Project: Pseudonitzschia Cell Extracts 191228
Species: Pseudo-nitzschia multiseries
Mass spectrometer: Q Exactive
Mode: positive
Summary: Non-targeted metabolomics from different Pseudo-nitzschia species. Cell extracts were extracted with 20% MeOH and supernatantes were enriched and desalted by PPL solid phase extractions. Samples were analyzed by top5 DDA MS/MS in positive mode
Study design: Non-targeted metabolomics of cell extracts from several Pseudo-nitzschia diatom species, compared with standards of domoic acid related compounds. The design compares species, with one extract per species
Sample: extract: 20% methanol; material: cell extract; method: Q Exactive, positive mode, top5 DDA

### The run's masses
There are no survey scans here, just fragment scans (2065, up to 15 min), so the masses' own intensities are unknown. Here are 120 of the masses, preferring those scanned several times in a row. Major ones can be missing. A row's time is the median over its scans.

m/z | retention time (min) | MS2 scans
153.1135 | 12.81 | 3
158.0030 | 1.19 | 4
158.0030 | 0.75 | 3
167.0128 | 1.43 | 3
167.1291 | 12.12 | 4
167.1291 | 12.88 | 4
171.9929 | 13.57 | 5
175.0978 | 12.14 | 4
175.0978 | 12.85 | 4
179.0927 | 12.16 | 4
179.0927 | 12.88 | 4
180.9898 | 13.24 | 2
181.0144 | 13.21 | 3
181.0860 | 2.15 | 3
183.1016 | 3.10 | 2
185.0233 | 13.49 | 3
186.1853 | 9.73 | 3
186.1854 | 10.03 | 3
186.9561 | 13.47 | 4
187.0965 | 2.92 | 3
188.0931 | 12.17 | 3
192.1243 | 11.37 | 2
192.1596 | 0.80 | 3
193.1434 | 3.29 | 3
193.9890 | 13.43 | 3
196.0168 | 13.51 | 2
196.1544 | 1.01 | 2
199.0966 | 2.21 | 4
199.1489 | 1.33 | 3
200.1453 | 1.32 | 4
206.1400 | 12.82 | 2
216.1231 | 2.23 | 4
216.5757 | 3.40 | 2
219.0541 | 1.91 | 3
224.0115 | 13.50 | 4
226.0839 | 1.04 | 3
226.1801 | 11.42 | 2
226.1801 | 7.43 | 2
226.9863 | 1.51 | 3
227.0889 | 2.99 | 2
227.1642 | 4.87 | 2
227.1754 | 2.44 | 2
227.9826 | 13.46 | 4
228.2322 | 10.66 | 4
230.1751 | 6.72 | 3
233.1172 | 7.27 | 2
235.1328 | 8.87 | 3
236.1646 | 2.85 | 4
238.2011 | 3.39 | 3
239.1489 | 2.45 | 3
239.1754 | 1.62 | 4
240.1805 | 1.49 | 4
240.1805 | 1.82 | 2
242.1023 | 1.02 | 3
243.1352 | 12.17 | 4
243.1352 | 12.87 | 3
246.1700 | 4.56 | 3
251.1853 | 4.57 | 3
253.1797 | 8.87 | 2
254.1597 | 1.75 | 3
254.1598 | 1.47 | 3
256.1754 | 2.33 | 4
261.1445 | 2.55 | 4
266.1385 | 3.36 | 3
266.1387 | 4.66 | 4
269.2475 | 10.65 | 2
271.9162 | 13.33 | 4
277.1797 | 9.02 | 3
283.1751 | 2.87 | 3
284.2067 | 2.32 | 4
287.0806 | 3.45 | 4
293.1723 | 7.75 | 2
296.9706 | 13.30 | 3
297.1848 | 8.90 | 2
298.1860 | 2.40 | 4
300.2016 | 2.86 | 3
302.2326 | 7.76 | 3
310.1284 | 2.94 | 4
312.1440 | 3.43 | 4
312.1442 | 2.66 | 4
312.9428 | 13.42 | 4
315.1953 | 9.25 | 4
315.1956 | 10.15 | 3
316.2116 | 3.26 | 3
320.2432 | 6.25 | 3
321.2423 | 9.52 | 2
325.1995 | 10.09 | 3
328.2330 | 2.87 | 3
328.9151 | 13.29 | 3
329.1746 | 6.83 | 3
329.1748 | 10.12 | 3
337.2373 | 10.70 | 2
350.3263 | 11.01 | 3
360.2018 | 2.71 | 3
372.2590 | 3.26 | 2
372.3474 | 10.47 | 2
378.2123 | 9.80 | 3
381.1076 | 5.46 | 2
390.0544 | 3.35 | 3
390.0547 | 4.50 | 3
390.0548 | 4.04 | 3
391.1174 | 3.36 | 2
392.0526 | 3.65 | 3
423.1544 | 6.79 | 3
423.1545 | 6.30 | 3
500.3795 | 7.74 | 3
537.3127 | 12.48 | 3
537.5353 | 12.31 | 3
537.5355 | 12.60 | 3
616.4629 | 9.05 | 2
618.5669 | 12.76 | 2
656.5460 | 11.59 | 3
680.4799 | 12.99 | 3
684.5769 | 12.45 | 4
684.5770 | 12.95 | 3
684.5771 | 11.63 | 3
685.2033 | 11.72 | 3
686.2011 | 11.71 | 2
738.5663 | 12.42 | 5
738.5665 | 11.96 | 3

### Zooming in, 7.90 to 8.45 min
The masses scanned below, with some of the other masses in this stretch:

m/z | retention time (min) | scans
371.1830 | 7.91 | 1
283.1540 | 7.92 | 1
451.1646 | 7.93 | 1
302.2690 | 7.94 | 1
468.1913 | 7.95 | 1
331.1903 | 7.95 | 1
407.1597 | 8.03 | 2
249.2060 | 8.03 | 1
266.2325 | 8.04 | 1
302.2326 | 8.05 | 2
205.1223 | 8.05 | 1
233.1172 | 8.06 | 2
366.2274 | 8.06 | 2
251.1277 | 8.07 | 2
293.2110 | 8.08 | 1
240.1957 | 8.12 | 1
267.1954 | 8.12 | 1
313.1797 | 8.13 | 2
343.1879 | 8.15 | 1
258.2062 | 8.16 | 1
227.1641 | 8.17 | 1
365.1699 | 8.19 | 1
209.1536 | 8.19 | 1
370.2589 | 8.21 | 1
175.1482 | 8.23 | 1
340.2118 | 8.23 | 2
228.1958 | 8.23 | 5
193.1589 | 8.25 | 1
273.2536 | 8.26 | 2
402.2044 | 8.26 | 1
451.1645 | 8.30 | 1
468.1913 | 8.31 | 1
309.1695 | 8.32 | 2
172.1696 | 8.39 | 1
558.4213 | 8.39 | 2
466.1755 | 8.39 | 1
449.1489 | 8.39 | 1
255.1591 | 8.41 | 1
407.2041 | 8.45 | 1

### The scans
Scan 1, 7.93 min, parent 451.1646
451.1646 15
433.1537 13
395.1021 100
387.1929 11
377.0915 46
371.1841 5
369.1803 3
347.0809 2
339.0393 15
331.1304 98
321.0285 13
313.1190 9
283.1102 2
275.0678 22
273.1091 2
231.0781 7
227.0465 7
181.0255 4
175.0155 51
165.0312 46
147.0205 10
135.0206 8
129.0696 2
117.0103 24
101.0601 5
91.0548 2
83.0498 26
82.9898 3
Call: Ion formula probably C19H33O8P2+. Confidence 0.61.
Assigned peaks:
m/z 83.0498 C5H7O+
m/z 101.0601 C5H9O2+
m/z 135.0206 C4H8O3P+
m/z 147.0205 C5H8O3P+
m/z 165.0312 C5H10O4P+
m/z 175.0155 C6H8O4P+
m/z 227.0465 C10H12O4P+
m/z 231.0781 C10H16O4P+
m/z 339.0393 C11H17O8P2+ (C8H16 lost)
m/z 377.0915 C15H23O7P2+ (C4H10O lost)
m/z 395.1021 C15H25O8P2+ (C4H8 lost)
m/z 451.1646 precursor

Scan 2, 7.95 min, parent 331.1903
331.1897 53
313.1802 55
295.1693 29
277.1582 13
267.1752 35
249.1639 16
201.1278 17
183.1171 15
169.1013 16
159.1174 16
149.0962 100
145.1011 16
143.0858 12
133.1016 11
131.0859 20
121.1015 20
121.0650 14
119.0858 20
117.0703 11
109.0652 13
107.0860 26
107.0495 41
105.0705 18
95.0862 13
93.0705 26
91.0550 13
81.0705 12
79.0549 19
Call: Ion formula C20H27O4+; adduct and structure open. Confidence 1.00.
Assigned peaks:
m/z 79.0549 C6H7+
m/z 81.0705 C6H9+
m/z 91.0550 C7H7+
m/z 93.0705 C7H9+
m/z 95.0862 C7H11+
m/z 105.0705 C8H9+
m/z 107.0495 C7H7O+
m/z 107.0860 C8H11+
m/z 109.0652 C7H9O+
m/z 117.0703 C9H9+
m/z 119.0858 C9H11+
m/z 121.0650 C8H9O+
m/z 121.1015 C9H13+
m/z 131.0859 C10H11+
m/z 133.1016 C10H13+ (C10H14O4 lost)
m/z 143.0858 C11H11+ (C9H16O4 lost)
m/z 145.1011 C11H13+ (C9H14O4 lost)
m/z 149.0962 C10H13O+ (C10H14O3 lost)
m/z 159.1174 C12H15+ (C8H12O4 lost)
m/z 169.1013 C13H13+ (C7H14O4 lost)
m/z 183.1171 C14H15+ (C6H12O4 lost)
m/z 201.1278 C14H17O+ (C6H10O3 lost)
m/z 249.1639 C19H21+
m/z 267.1752 C19H23O+ (CH2O2 + H2O lost)
m/z 295.1693 C20H23O2+ (2 H2O lost)
m/z 313.1802 C20H25O3+ (H2O lost)
m/z 331.1897 precursor

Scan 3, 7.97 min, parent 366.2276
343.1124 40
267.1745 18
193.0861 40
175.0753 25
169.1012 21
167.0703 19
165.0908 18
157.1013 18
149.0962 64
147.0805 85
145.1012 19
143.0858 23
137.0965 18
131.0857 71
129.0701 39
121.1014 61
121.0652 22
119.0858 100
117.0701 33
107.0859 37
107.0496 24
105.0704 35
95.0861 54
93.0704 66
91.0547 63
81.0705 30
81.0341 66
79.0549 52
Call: C20H32NO5+; most likely C20H28O5 as [M+NH4]+. No structure assigned. Confidence 0.99.
Assigned peaks:
m/z 79.0549 C6H7+
m/z 81.0341 C5H5O+
m/z 81.0705 C6H9+
m/z 91.0547 C7H7+
m/z 93.0704 C7H9+
m/z 95.0861 C7H11+
m/z 105.0704 C8H9+
m/z 107.0496 C7H7O+
m/z 107.0859 C8H11+
m/z 117.0701 C9H9+
m/z 119.0858 C9H11+
m/z 121.0652 C8H9O+
m/z 121.1014 C9H13+
m/z 129.0701 C10H9+
m/z 131.0857 C10H11+
m/z 137.0965 C9H13O+
m/z 143.0858 C11H11+
m/z 145.1012 C11H13+
m/z 147.0805 C10H11O+
m/z 149.0962 C10H13O+
m/z 157.1013 C12H13+
m/z 165.0908 C10H13O2+
m/z 167.0703 C9H11O3+ (C11H21NO2 lost)
m/z 169.1012 C13H13+
m/z 175.0753 C11H11O2+ (C9H21NO3 lost)
m/z 193.0861 C11H13O3+ (C9H19NO2 lost)
m/z 267.1745 C19H23O+

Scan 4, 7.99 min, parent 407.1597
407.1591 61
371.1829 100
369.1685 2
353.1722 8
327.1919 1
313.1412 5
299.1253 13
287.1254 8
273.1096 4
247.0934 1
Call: C20H29ClNaO5+; most likely C20H29ClO5 as [M+Na]+. No structure assigned. Confidence 0.98.
Assigned peaks:
m/z 287.1254 C15H20NaO4+ (C5H9ClO lost)
m/z 299.1253 C16H20NaO4+ (C4H9ClO lost)
m/z 313.1412 C17H22NaO4+ (C3H7ClO lost)
m/z 371.1829 C20H28NaO5+ (HCl lost)
m/z 407.1591 precursor

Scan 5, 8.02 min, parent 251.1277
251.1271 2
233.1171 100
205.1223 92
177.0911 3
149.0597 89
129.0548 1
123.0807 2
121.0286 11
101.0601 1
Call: C14H19O4+; most likely C14H18O4 as [M+H]+. No structure assigned. Confidence 1.00. Likely class: Organooxygen compounds.
Possible structures for C14H18O4 [M+H]+ (probability):
0.22 5-(4-ethoxyphenyl)-3-methyl-5-oxopentanoic acid, CCOc1ccc(C(=O)CC(C)CC(=O)O)cc1
0.17 6-(4-ethoxyphenyl)-6-oxohexanoic acid, CCOc1ccc(C(=O)CCCCC(=O)O)cc1
0.61 none of these
Assigned peaks:
m/z 121.0286 C7H5O2+ (C7H14O2 lost)
m/z 149.0597 C9H9O2+ (C5H10O2 lost)
m/z 205.1223 C13H17O2+ (CH2O2 lost)
m/z 233.1171 C14H17O3+ (H2O lost)
m/z 251.1271 precursor

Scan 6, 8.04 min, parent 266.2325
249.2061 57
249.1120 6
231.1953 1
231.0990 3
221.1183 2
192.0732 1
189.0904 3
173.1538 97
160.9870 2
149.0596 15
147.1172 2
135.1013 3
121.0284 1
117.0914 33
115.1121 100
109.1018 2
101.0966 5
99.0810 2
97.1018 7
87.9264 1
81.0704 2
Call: [M+NH4]+ of C13H28O4, probably Tri(propylene glycol) butyl ether, CCCCOCC(C)OCC(C)OCC(C)O. Confidence 0.70. Likely class: Organooxygen compounds.
Possible structures for C13H28O4 [M+NH4]+ (probability):
0.70 Tri(propylene glycol) butyl ether, CCCCOCC(C)OCC(C)OCC(C)O
0.08 3-[3-(3-butoxypropoxy)propoxy]propan-1-ol, CCCCOCCCOCCCOCCCO
0.22 none of these
Assigned peaks:
m/z 97.1018 C7H13+
m/z 101.0966 C6H13O+
m/z 115.1121 C7H15O+
m/z 117.0914 C6H13O2+
m/z 173.1538 C10H21O2+
m/z 249.2061 C13H29O4+ (NH3 lost)

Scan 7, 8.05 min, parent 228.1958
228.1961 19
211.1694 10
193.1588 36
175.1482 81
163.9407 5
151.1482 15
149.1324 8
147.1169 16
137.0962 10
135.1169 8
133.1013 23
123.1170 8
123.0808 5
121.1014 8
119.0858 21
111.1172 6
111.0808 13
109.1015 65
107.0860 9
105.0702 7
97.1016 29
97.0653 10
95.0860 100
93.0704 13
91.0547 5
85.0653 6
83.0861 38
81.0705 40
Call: Ion formula C13H26NO2+; adduct and structure open. Confidence 1.00. Likely class: Fatty Acyls.
Assigned peaks:
m/z 81.0705 C6H9+ (C7H17NO2 lost)
m/z 83.0861 C6H11+ (C7H15NO2 lost)
m/z 85.0653 C5H9O+ (C8H17NO lost)
m/z 91.0547 C7H7+
m/z 93.0704 C7H9+
m/z 95.0860 C7H11+ (C6H15NO2 lost)
m/z 97.0653 C6H9O+ (C7H17NO lost)
m/z 97.1016 C7H13+ (C6H13NO2 lost)
m/z 105.0702 C8H9+
m/z 107.0860 C8H11+
m/z 109.1015 C8H13+ (C5H13NO2 lost)
m/z 111.0808 C7H11O+ (C6H15NO lost)
m/z 111.1172 C8H15+ (C5H11NO2 lost)
m/z 119.0858 C9H11+
m/z 121.1014 C9H13+
m/z 123.0808 C8H11O+
m/z 123.1170 C9H15+ (C4H11NO2 lost)
m/z 133.1013 C10H13+
m/z 135.1169 C10H15+
m/z 147.1169 C11H15+
m/z 149.1324 C11H17+
m/z 151.1482 C11H19+ (C2H7NO2 lost)
m/z 175.1482 C13H19+ (2 H2O + NH3 lost)
m/z 193.1588 C13H21O+ (H2O + NH3 lost)
m/z 211.1694 C13H23O2+ (NH3 lost)
m/z 228.1961 precursor

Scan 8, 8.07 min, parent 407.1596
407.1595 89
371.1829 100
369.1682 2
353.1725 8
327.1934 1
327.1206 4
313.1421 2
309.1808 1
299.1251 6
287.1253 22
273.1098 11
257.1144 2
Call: C20H29ClNaO5+; most likely C20H29ClO5 as [M+Na]+. No structure assigned. Confidence 0.98.
Assigned peaks:
m/z 273.1098 C14H18NaO4+ (C6H11ClO lost)
m/z 287.1253 C15H20NaO4+ (C5H9ClO lost)
m/z 371.1829 C20H28NaO5+ (HCl lost)
m/z 407.1595 precursor

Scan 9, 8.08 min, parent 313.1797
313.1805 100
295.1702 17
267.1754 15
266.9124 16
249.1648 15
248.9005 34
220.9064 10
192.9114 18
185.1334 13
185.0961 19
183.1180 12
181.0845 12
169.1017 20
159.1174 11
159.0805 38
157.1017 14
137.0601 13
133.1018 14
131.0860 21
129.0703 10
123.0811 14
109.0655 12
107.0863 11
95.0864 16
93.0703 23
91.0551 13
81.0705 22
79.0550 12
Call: Elutes with scan 3, and together they fit one molecule, C20H28O5, as [M+NH4]+ there and [M+H-2H2O]+ here. The ion is then C20H25O3+.
Assigned peaks:
m/z 79.0550 C6H7+
m/z 81.0705 C6H9+
m/z 91.0551 C7H7+
m/z 93.0703 C7H9+
m/z 95.0864 C7H11+
m/z 107.0863 C8H11+
m/z 109.0655 C7H9O+
m/z 123.0811 C8H11O+ (C12H14O2 lost)
m/z 129.0703 C10H9+ (C10H16O3 lost)
m/z 131.0860 C10H11+ (C10H14O3 lost)
m/z 133.1018 C10H13+ (C10H12O3 lost)
m/z 137.0601 C8H9O2+ (C12H16O lost)
m/z 157.1017 C12H13+ (C8H12O3 lost)
m/z 159.0805 C11H11O+ (C9H14O2 lost)
m/z 159.1174 C12H15+ (C8H10O3 lost)
m/z 169.1017 C13H13+ (C7H12O3 lost)
m/z 183.1180 C14H15+ (C6H10O3 lost)
m/z 185.0961 C13H13O+ (C7H12O2 lost)
m/z 185.1334 C14H17+ (C6H8O3 lost)
m/z 249.1648 C19H21+ (CH2O2 + H2O lost)
m/z 267.1754 C19H23O+ (CH2O2 lost)
m/z 295.1702 C20H23O2+ (H2O lost)
m/z 313.1805 precursor

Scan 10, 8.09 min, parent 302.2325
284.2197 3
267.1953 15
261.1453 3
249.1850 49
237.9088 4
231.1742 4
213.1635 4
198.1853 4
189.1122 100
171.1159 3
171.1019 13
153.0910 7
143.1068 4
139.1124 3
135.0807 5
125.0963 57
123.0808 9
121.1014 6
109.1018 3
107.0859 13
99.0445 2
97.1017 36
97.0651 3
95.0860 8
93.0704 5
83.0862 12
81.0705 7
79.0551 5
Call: C16H32NO4+; most likely C16H28O4 as [M+NH4]+. No structure assigned. Confidence 0.93.
Assigned peaks:
m/z 79.0551 C6H7+
m/z 81.0705 C6H9+
m/z 83.0862 C6H11+
m/z 93.0704 C7H9+
m/z 95.0860 C7H11+
m/z 97.1017 C7H13+
m/z 107.0859 C8H11+
m/z 121.1014 C9H13+
m/z 123.0808 C8H11O+
m/z 125.0963 C8H13O+ (C8H19NO3 lost)
m/z 135.0807 C9H11O+
m/z 153.0910 C9H13O2+
m/z 171.1019 C9H15O3+ (C7H17NO lost)
m/z 189.1122 C9H17O4+ (C7H15N lost)
m/z 198.1853 C12H24NO+ (C4H8O3 lost)
m/z 231.1742 C16H23O+
m/z 249.1850 C16H25O2+ (2 H2O + NH3 lost)
m/z 267.1953 C16H27O3+ (H2O + NH3 lost)

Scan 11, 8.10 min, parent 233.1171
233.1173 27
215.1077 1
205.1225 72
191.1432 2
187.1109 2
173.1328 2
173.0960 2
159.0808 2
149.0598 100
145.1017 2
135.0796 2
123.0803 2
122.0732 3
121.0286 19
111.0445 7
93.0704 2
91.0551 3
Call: Comes out with scan 5, and the two masses fit one molecule, C14H18O4, as [M+H]+ there and [M+H-H2O]+ here. So this ion is probably C14H17O3+.
Assigned peaks:
m/z 111.0445 C6H7O2+ (C8H10O lost)
m/z 121.0286 C7H5O2+ (C7H12O lost)
m/z 149.0598 C9H9O2+ (C5H8O lost)
m/z 205.1225 C13H17O2+ (CO lost)
m/z 233.1173 precursor

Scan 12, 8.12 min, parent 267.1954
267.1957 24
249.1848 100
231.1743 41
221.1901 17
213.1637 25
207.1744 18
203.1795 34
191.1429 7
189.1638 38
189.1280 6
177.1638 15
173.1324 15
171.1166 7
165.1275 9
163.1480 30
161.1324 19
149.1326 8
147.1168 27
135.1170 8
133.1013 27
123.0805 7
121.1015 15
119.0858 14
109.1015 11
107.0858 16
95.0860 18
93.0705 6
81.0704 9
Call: Appears at about the same time as scan 10, and the two masses fit one molecule, C16H28O4, as [M+NH4]+ there and [M+H-H2O]+ here. So this ion is probably C16H27O3+.
Assigned peaks:
m/z 81.0704 C6H9+ (C10H18O3 lost)
m/z 93.0705 C7H9+ (C9H18O3 lost)
m/z 95.0860 C7H11+ (C9H16O3 lost)
m/z 107.0858 C8H11+ (C8H16O3 lost)
m/z 109.1015 C8H13+ (C8H14O3 lost)
m/z 119.0858 C9H11+ (C7H16O3 lost)
m/z 121.1015 C9H13+ (C7H14O3 lost)
m/z 123.0805 C8H11O+ (C8H16O2 lost)
m/z 133.1013 C10H13+ (C6H14O3 lost)
m/z 135.1170 C10H15+ (C6H12O3 lost)
m/z 147.1168 C11H15+ (C5H12O3 lost)
m/z 149.1326 C11H17+ (C5H10O3 lost)
m/z 161.1324 C12H17+ (C4H10O3 lost)
m/z 163.1480 C12H19+ (C4H8O3 lost)
m/z 165.1275 C11H17O+ (C5H10O2 lost)
m/z 171.1166 C13H15+
m/z 173.1324 C13H17+
m/z 177.1638 C13H21+ (C3H6O3 lost)
m/z 189.1280 C13H17O+
m/z 189.1638 C14H21+ (C2H6O3 lost)
m/z 191.1429 C13H19O+ (C3H8O2 lost)
m/z 203.1795 C15H23+ (CH2O2 + H2O lost)
m/z 207.1744 C14H23O+ (C2H4O2 lost)
m/z 213.1637 C16H21+ (3 H2O lost)
m/z 221.1901 C15H25O+ (CH2O2 lost)
m/z 231.1743 C16H23O+ (2 H2O lost)
m/z 249.1848 C16H25O2+ (H2O lost)
m/z 267.1957 precursor

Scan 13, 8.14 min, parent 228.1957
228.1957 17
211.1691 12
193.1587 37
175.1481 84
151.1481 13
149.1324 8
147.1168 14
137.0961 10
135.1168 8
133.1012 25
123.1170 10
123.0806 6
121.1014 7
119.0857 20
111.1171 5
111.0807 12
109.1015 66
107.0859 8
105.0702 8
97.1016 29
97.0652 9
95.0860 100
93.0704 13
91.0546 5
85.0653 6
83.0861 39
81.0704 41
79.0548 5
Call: Ion formula C13H26NO2+; adduct and structure open. Confidence 1.00. Likely class: Fatty Acyls.
Assigned peaks:
m/z 79.0548 C6H7+
m/z 81.0704 C6H9+ (C7H17NO2 lost)
m/z 83.0861 C6H11+ (C7H15NO2 lost)
m/z 85.0653 C5H9O+ (C8H17NO lost)
m/z 91.0546 C7H7+
m/z 93.0704 C7H9+
m/z 95.0860 C7H11+ (C6H15NO2 lost)
m/z 97.0652 C6H9O+ (C7H17NO lost)
m/z 97.1016 C7H13+ (C6H13NO2 lost)
m/z 105.0702 C8H9+
m/z 107.0859 C8H11+
m/z 109.1015 C8H13+ (C5H13NO2 lost)
m/z 111.0807 C7H11O+ (C6H15NO lost)
m/z 111.1171 C8H15+ (C5H11NO2 lost)
m/z 119.0857 C9H11+
m/z 121.1014 C9H13+
m/z 123.0806 C8H11O+
m/z 123.1170 C9H15+ (C4H11NO2 lost)
m/z 133.1012 C10H13+
m/z 135.1168 C10H15+
m/z 147.1168 C11H15+
m/z 149.1324 C11H17+
m/z 151.1481 C11H19+ (C2H7NO2 lost)
m/z 175.1481 C13H19+ (2 H2O + NH3 lost)
m/z 193.1587 C13H21O+ (H2O + NH3 lost)
m/z 211.1691 C13H23O2+ (NH3 lost)
m/z 228.1957 precursor

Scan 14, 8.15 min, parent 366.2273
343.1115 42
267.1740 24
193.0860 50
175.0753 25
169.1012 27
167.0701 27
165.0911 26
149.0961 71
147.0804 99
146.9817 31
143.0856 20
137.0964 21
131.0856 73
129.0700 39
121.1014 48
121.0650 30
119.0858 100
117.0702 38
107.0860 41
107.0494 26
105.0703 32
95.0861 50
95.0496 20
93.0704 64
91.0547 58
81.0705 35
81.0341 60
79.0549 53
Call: C20H32NO5+; most likely C20H28O5 as [M+NH4]+. No structure assigned. Confidence 0.99.
Assigned peaks:
m/z 79.0549 C6H7+
m/z 81.0341 C5H5O+
m/z 81.0705 C6H9+
m/z 91.0547 C7H7+
m/z 93.0704 C7H9+
m/z 95.0496 C6H7O+
m/z 95.0861 C7H11+
m/z 105.0703 C8H9+
m/z 107.0494 C7H7O+
m/z 107.0860 C8H11+
m/z 117.0702 C9H9+
m/z 119.0858 C9H11+
m/z 121.0650 C8H9O+
m/z 121.1014 C9H13+
m/z 129.0700 C10H9+
m/z 131.0856 C10H11+
m/z 137.0964 C9H13O+
m/z 143.0856 C11H11+
m/z 147.0804 C10H11O+
m/z 149.0961 C10H13O+
m/z 165.0911 C10H13O2+
m/z 167.0701 C9H11O3+ (C11H21NO2 lost)
m/z 169.1012 C13H13+
m/z 175.0753 C11H11O2+ (C9H21NO3 lost)
m/z 193.0860 C11H13O3+ (C9H19NO2 lost)

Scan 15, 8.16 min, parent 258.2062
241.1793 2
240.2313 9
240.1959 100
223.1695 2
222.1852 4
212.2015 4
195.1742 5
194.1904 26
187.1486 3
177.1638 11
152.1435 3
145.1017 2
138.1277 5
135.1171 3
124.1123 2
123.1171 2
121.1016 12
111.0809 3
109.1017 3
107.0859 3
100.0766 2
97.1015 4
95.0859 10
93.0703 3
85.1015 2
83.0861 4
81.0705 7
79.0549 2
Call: C14H28NO3+; most likely C14H27NO3 as [M+H]+. No structure assigned. Confidence 0.99. Likely class: Fatty Acyls.
Possible structures for C14H27NO3 [M+H]+ (probability):
0.12 14-amino-14-oxotetradecanoic acid, NC(=O)CCCCCCCCCCCCC(=O)O (in silico)
0.06 14-amino-7-oxotetradecanoic acid, NCCCCCCCC(=O)CCCCCC(=O)O
0.82 none of these
Assigned peaks:
m/z 81.0705 C6H9+ (C8H19NO3 lost)
m/z 83.0861 C6H11+ (C8H17NO3 lost)
m/z 95.0859 C7H11+ (C7H17NO3 lost)
m/z 97.1015 C7H13+ (C7H15NO3 lost)
m/z 121.1016 C9H13+
m/z 138.1277 C9H16N+ (C5H12O3 lost)
m/z 177.1638 C13H21+
m/z 194.1904 C13H24N+ (CH2O2 + H2O lost)
m/z 195.1742 C13H23O+ (CH5NO2 lost)
m/z 212.2015 C13H26NO+ (CH2O2 lost)
m/z 240.1959 C14H26NO2+ (H2O lost)

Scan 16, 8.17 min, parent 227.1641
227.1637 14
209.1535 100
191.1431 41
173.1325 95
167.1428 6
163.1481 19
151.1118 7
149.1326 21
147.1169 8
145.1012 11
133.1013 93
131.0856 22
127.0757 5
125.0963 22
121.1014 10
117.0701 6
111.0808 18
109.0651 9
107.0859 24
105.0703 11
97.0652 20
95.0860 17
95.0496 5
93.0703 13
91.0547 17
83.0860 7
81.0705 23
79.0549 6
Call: C13H23O3+; most likely C13H22O3 as [M+H]+. No structure assigned. Confidence 0.88.
Possible structures for C13H22O3 [M+H]+ (probability):
0.21 tridecane-2,7,12-trione, CC(=O)CCCCC(=O)CCCCC(C)=O
0.79 none of these
Assigned peaks:
m/z 79.0549 C6H7+ (C7H16O3 lost)
m/z 81.0705 C6H9+ (C7H14O3 lost)
m/z 83.0860 C6H11+ (C7H12O3 lost)
m/z 91.0547 C7H7+
m/z 93.0703 C7H9+ (C6H14O3 lost)
m/z 95.0496 C6H7O+ (C7H16O2 lost)
m/z 95.0860 C7H11+ (C6H12O3 lost)
m/z 97.0652 C6H9O+ (C7H14O2 lost)
m/z 105.0703 C8H9+
m/z 107.0859 C8H11+ (C5H12O3 lost)
m/z 109.0651 C7H9O+ (C6H14O2 lost)
m/z 111.0808 C7H11O+ (C6H12O2 lost)
m/z 117.0701 C9H9+
m/z 121.1014 C9H13+ (C4H10O3 lost)
m/z 125.0963 C8H13O+ (C5H10O2 lost)
m/z 127.0757 C7H11O2+ (C6H12O lost)
m/z 131.0856 C10H11+
m/z 133.1013 C10H13+
m/z 145.1012 C11H13+
m/z 147.1169 C11H15+
m/z 149.1326 C11H17+ (C2H6O3 lost)
m/z 151.1118 C10H15O+ (C3H8O2 lost)
m/z 163.1481 C12H19+ (CH2O2 + H2O lost)
m/z 167.1428 C11H19O+ (C2H4O2 lost)
m/z 173.1325 C13H17+ (3 H2O lost)
m/z 191.1431 C13H19O+ (2 H2O lost)
m/z 209.1535 C13H21O2+ (H2O lost)
m/z 227.1637 precursor

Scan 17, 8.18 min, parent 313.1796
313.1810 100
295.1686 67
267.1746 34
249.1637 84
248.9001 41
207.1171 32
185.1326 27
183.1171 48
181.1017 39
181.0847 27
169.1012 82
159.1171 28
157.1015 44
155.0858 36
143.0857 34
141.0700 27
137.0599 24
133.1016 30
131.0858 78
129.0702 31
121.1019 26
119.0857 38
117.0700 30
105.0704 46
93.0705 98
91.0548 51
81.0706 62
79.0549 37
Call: This mass peaks at the same time as that of scan 3, and together they fit one molecule, C20H28O5, as [M+NH4]+ there and [M+H-2H2O]+ here. The ion is then C20H25O3+.
Assigned peaks:
m/z 79.0549 C6H7+
m/z 81.0706 C6H9+
m/z 91.0548 C7H7+
m/z 93.0705 C7H9+
m/z 105.0704 C8H9+
m/z 117.0700 C9H9+ (C11H16O3 lost)
m/z 119.0857 C9H11+ (C11H14O3 lost)
m/z 121.1019 C9H13+ (C11H12O3 lost)
m/z 129.0702 C10H9+ (C10H16O3 lost)
m/z 131.0858 C10H11+ (C10H14O3 lost)
m/z 133.1016 C10H13+ (C10H12O3 lost)
m/z 137.0599 C8H9O2+ (C12H16O lost)
m/z 141.0700 C11H9+ (C9H16O3 lost)
m/z 143.0857 C11H11+ (C9H14O3 lost)
m/z 155.0858 C12H11+ (C8H14O3 lost)
m/z 157.1015 C12H13+ (C8H12O3 lost)
m/z 159.1171 C12H15+ (C8H10O3 lost)
m/z 169.1012 C13H13+ (C7H12O3 lost)
m/z 181.1017 C14H13+ (C6H12O3 lost)
m/z 183.1171 C14H15+ (C6H10O3 lost)
m/z 185.1326 C14H17+ (C6H8O3 lost)
m/z 207.1171 C16H15+ (C4H10O3 lost)
m/z 249.1637 C19H21+ (CH2O2 + H2O lost)
m/z 267.1746 C19H23O+ (CH2O2 lost)
m/z 313.1810 precursor

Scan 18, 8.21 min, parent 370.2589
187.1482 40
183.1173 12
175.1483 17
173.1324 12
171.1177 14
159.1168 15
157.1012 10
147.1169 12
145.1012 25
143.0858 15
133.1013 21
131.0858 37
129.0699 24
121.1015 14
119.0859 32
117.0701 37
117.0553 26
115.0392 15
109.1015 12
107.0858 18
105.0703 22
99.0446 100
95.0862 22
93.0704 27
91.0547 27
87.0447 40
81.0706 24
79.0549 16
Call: C20H36NO5+; most likely C20H32O5 as [M+NH4]+. No structure assigned. Confidence 0.96.
Assigned peaks:
m/z 79.0549 C6H7+
m/z 81.0706 C6H9+
m/z 87.0447 C4H7O2+
m/z 91.0547 C7H7+
m/z 93.0704 C7H9+
m/z 95.0862 C7H11+
m/z 99.0446 C5H7O2+
m/z 105.0703 C8H9+
m/z 107.0858 C8H11+
m/z 109.1015 C8H13+
m/z 115.0392 C5H7O3+
m/z 117.0553 C5H9O3+
m/z 117.0701 C9H9+
m/z 119.0859 C9H11+
m/z 121.1015 C9H13+
m/z 129.0699 C10H9+
m/z 131.0858 C10H11+
m/z 133.1013 C10H13+
m/z 143.0858 C11H11+
m/z 145.1012 C11H13+
m/z 147.1169 C11H15+
m/z 157.1012 C12H13+
m/z 159.1168 C12H15+
m/z 171.1177 C13H15+
m/z 173.1324 C13H17+
m/z 175.1483 C13H19+ (C7H17NO5 lost)
m/z 183.1173 C14H15+
m/z 187.1482 C14H19+

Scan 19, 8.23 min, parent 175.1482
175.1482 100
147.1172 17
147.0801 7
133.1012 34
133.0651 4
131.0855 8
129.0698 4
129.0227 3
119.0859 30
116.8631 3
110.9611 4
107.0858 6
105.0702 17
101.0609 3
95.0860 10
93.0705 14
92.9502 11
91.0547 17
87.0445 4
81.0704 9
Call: Ion formula C13H19+; adduct and structure open. Possibly formed in the source. Confidence 1.00.
Assigned peaks:
m/z 81.0704 C6H9+ (C7H10 lost)
m/z 91.0547 C7H7+ (C6H12 lost)
m/z 93.0705 C7H9+ (C6H10 lost)
m/z 95.0860 C7H11+ (C6H8 lost)
m/z 105.0702 C8H9+ (C5H10 lost)
m/z 107.0858 C8H11+ (C5H8 lost)
m/z 119.0859 C9H11+ (C4H8 lost)
m/z 131.0855 C10H11+ (C3H8 lost)
m/z 133.1012 C10H13+ (C3H6 lost)
m/z 147.1172 C11H15+ (C2H4 lost)
m/z 175.1482 precursor

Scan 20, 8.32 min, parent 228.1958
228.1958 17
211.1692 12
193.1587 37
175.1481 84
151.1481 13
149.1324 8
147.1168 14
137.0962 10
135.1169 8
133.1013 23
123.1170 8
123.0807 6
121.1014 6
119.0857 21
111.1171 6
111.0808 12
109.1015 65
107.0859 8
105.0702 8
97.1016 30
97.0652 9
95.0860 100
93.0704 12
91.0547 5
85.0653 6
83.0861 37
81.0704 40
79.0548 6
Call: Ion formula C13H26NO2+; adduct and structure open. Confidence 1.00. Likely class: Fatty Acyls.
Assigned peaks:
m/z 79.0548 C6H7+
m/z 81.0704 C6H9+ (C7H17NO2 lost)
m/z 83.0861 C6H11+ (C7H15NO2 lost)
m/z 85.0653 C5H9O+ (C8H17NO lost)
m/z 91.0547 C7H7+
m/z 93.0704 C7H9+
m/z 95.0860 C7H11+ (C6H15NO2 lost)
m/z 97.0652 C6H9O+ (C7H17NO lost)
m/z 97.1016 C7H13+ (C6H13NO2 lost)
m/z 105.0702 C8H9+
m/z 107.0859 C8H11+
m/z 109.1015 C8H13+ (C5H13NO2 lost)
m/z 111.0808 C7H11O+ (C6H15NO lost)
m/z 111.1171 C8H15+ (C5H11NO2 lost)
m/z 119.0857 C9H11+
m/z 121.1014 C9H13+
m/z 123.0807 C8H11O+
m/z 123.1170 C9H15+ (C4H11NO2 lost)
m/z 133.1013 C10H13+
m/z 135.1169 C10H15+
m/z 147.1168 C11H15+
m/z 149.1324 C11H17+
m/z 151.1481 C11H19+ (C2H7NO2 lost)
m/z 175.1481 C13H19+ (2 H2O + NH3 lost)
m/z 193.1587 C13H21O+ (H2O + NH3 lost)
m/z 211.1692 C13H23O2+ (NH3 lost)
m/z 228.1958 precursor

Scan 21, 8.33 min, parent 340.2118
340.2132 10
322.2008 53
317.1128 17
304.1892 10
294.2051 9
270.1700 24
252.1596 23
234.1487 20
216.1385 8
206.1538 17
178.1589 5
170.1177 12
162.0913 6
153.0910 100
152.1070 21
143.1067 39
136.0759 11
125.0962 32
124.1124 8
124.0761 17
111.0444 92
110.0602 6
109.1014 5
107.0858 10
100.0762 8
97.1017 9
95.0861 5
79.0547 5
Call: Ion formula C18H30NO5+; adduct and structure open. Confidence 0.99.
Assigned peaks:
m/z 79.0547 C6H7+
m/z 95.0861 C7H11+
m/z 97.1017 C7H13+
m/z 100.0762 C5H10NO+
m/z 107.0858 C8H11+
m/z 109.1014 C8H13+
m/z 110.0602 C6H8NO+
m/z 111.0444 C6H7O2+
m/z 124.0761 C7H10NO+
m/z 124.1124 C8H14N+
m/z 125.0962 C8H13O+
m/z 136.0759 C8H10NO+
m/z 143.1067 C8H15O2+ (C10H15NO3 lost)
m/z 152.1070 C9H14NO+ (C9H16O4 lost)
m/z 153.0910 C9H13O2+ (C9H17NO3 lost)
m/z 162.0913 C10H12NO+ (C8H18O4 lost)
m/z 170.1177 C9H16NO2+ (C9H14O3 lost)
m/z 178.1589 C12H20N+ (C6H10O5 lost)
m/z 206.1538 C13H20NO+ (C5H10O4 lost)
m/z 234.1487 C14H20NO2+ (C4H10O3 lost)
m/z 252.1596 C14H22NO3+ (C4H8O2 lost)
m/z 270.1700 C14H24NO4+ (C4H6O lost)
m/z 340.2132 precursor

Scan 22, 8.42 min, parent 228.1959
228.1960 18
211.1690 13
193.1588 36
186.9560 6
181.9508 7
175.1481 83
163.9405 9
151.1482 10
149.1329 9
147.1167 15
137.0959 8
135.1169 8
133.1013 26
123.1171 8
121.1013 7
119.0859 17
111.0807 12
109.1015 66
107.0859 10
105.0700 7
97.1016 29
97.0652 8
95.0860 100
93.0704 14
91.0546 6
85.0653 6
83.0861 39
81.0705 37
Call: Ion formula C13H26NO2+; adduct and structure open. Confidence 1.00. Likely class: Fatty Acyls.
Assigned peaks:
m/z 81.0705 C6H9+ (C7H17NO2 lost)
m/z 83.0861 C6H11+ (C7H15NO2 lost)
m/z 85.0653 C5H9O+ (C8H17NO lost)
m/z 91.0546 C7H7+
m/z 93.0704 C7H9+
m/z 95.0860 C7H11+ (C6H15NO2 lost)
m/z 97.0652 C6H9O+ (C7H17NO lost)
m/z 97.1016 C7H13+ (C6H13NO2 lost)
m/z 105.0700 C8H9+
m/z 107.0859 C8H11+
m/z 109.1015 C8H13+ (C5H13NO2 lost)
m/z 111.0807 C7H11O+ (C6H15NO lost)
m/z 119.0859 C9H11+
m/z 121.1013 C9H13+
m/z 123.1171 C9H15+ (C4H11NO2 lost)
m/z 133.1013 C10H13+
m/z 135.1169 C10H15+
m/z 147.1167 C11H15+
m/z 149.1329 C11H17+
m/z 151.1482 C11H19+ (C2H7NO2 lost)
m/z 175.1481 C13H19+ (2 H2O + NH3 lost)
m/z 193.1588 C13H21O+ (H2O + NH3 lost)
m/z 211.1690 C13H23O2+ (NH3 lost)
m/z 228.1960 precursor

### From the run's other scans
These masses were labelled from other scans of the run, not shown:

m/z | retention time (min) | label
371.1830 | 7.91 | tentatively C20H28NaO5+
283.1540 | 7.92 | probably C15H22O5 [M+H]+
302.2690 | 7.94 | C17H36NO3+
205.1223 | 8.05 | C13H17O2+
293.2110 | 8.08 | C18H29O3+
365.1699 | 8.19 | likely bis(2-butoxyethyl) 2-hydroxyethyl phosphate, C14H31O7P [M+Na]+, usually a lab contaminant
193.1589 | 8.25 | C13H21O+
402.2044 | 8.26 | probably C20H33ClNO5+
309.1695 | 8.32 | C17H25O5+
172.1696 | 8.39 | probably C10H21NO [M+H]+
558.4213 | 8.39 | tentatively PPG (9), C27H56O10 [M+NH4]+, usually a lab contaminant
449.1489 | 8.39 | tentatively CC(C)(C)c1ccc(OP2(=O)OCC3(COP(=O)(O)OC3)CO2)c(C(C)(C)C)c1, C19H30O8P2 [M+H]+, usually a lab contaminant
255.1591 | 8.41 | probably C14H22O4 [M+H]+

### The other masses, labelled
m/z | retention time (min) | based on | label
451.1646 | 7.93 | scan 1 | tentatively C19H33O8P2+
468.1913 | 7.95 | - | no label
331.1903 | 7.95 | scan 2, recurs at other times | C20H27O4+ (perhaps background, or a peak's tail)
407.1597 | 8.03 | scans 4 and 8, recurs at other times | probably C20H29ClO5 [M+Na]+ (perhaps background, or a peak's tail)
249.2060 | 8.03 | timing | probably [M+H]+ of the molecule that gives 266.2325 (likely Tri(propylene glycol) butyl ether), usually a lab contaminant
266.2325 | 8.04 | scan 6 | likely Tri(propylene glycol) butyl ether, C13H28O4 [M+NH4]+, usually a lab contaminant
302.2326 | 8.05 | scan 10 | probably C16H28O4 [M+NH4]+
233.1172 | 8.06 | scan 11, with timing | probably [M+H-H2O]+ of the molecule that gives 251.1277 (C14H18O4)
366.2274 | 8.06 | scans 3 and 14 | probably C20H28O5 [M+NH4]+
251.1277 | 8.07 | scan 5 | probably C14H18O4 [M+H]+
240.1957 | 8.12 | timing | probably [M+H-H2O]+ of the molecule that gives 258.2062 (C14H27NO3)
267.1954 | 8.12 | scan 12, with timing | probably [M+H-H2O]+ of the molecule that gives 302.2326 (C16H28O4)
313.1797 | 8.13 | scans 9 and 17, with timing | probably [M+H-2H2O]+ of the molecule that gives 366.2274 (C20H28O5)
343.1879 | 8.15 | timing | probably [M+H]+ of the molecule that gives 365.1699 (likely bis(2-butoxyethyl) 2-hydroxyethyl phosphate), usually a lab contaminant
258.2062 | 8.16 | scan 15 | probably C14H27NO3 [M+H]+
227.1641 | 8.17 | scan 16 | probably C13H22O3 [M+H]+
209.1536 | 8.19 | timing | probably [M+H-H2O]+ of the molecule that gives 227.1641 (C13H22O3)
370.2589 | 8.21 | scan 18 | probably C20H32O5 [M+NH4]+
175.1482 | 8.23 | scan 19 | C13H19+
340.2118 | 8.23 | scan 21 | C18H30NO5+
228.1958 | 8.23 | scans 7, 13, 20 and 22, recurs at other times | C13H26NO2+ (perhaps background, or a peak's tail)
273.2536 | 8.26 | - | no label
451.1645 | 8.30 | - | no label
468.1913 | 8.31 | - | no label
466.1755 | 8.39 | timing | probably [M+NH4]+ of the molecule that gives 449.1489 (C19H30O8P2), usually a lab contaminant
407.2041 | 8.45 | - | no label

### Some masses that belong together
- At 8.04 min, 2 masses probably come from one molecule, likely Tri(propylene glycol) butyl ether (C13H28O4), usually a lab contaminant: 266.2325 [M+NH4]+ and 249.2060 [M+H]+.
- At 8.05 min, 2 masses probably come from one molecule, C16H28O4: 302.2326 [M+NH4]+ and 267.1954 [M+H-H2O]+.
- At 8.06 min, 2 masses probably come from one molecule, C20H28O5: 366.2274 [M+NH4]+ and 313.1797 [M+H-2H2O]+.
- At 8.07 min, 2 masses probably come from one molecule, C14H18O4: 251.1277 [M+H]+ and 233.1172 [M+H-H2O]+.
- At 8.16 min, 2 masses probably come from one molecule, C14H27NO3: 258.2062 [M+H]+ and 240.1957 [M+H-H2O]+.
- At 8.17 min, 2 masses probably come from one molecule, C13H22O3: 227.1641 [M+H]+ and 209.1536 [M+H-H2O]+.
- At 8.19 min, 2 masses probably come from one molecule, likely bis(2-butoxyethyl) 2-hydroxyethyl phosphate (C14H31O7P), usually a lab contaminant: 365.1699 [M+Na]+ and 343.1879 [M+H]+.
- At 8.39 min, 2 masses probably come from one molecule, tentatively CC(C)(C)c1ccc(OP2(=O)OCC3(COP(=O)(O)OC3)CO2)c(C(C)(C)C)c1 (C19H30O8P2), usually a lab contaminant: 449.1489 [M+H]+ and 466.1755 [M+NH4]+.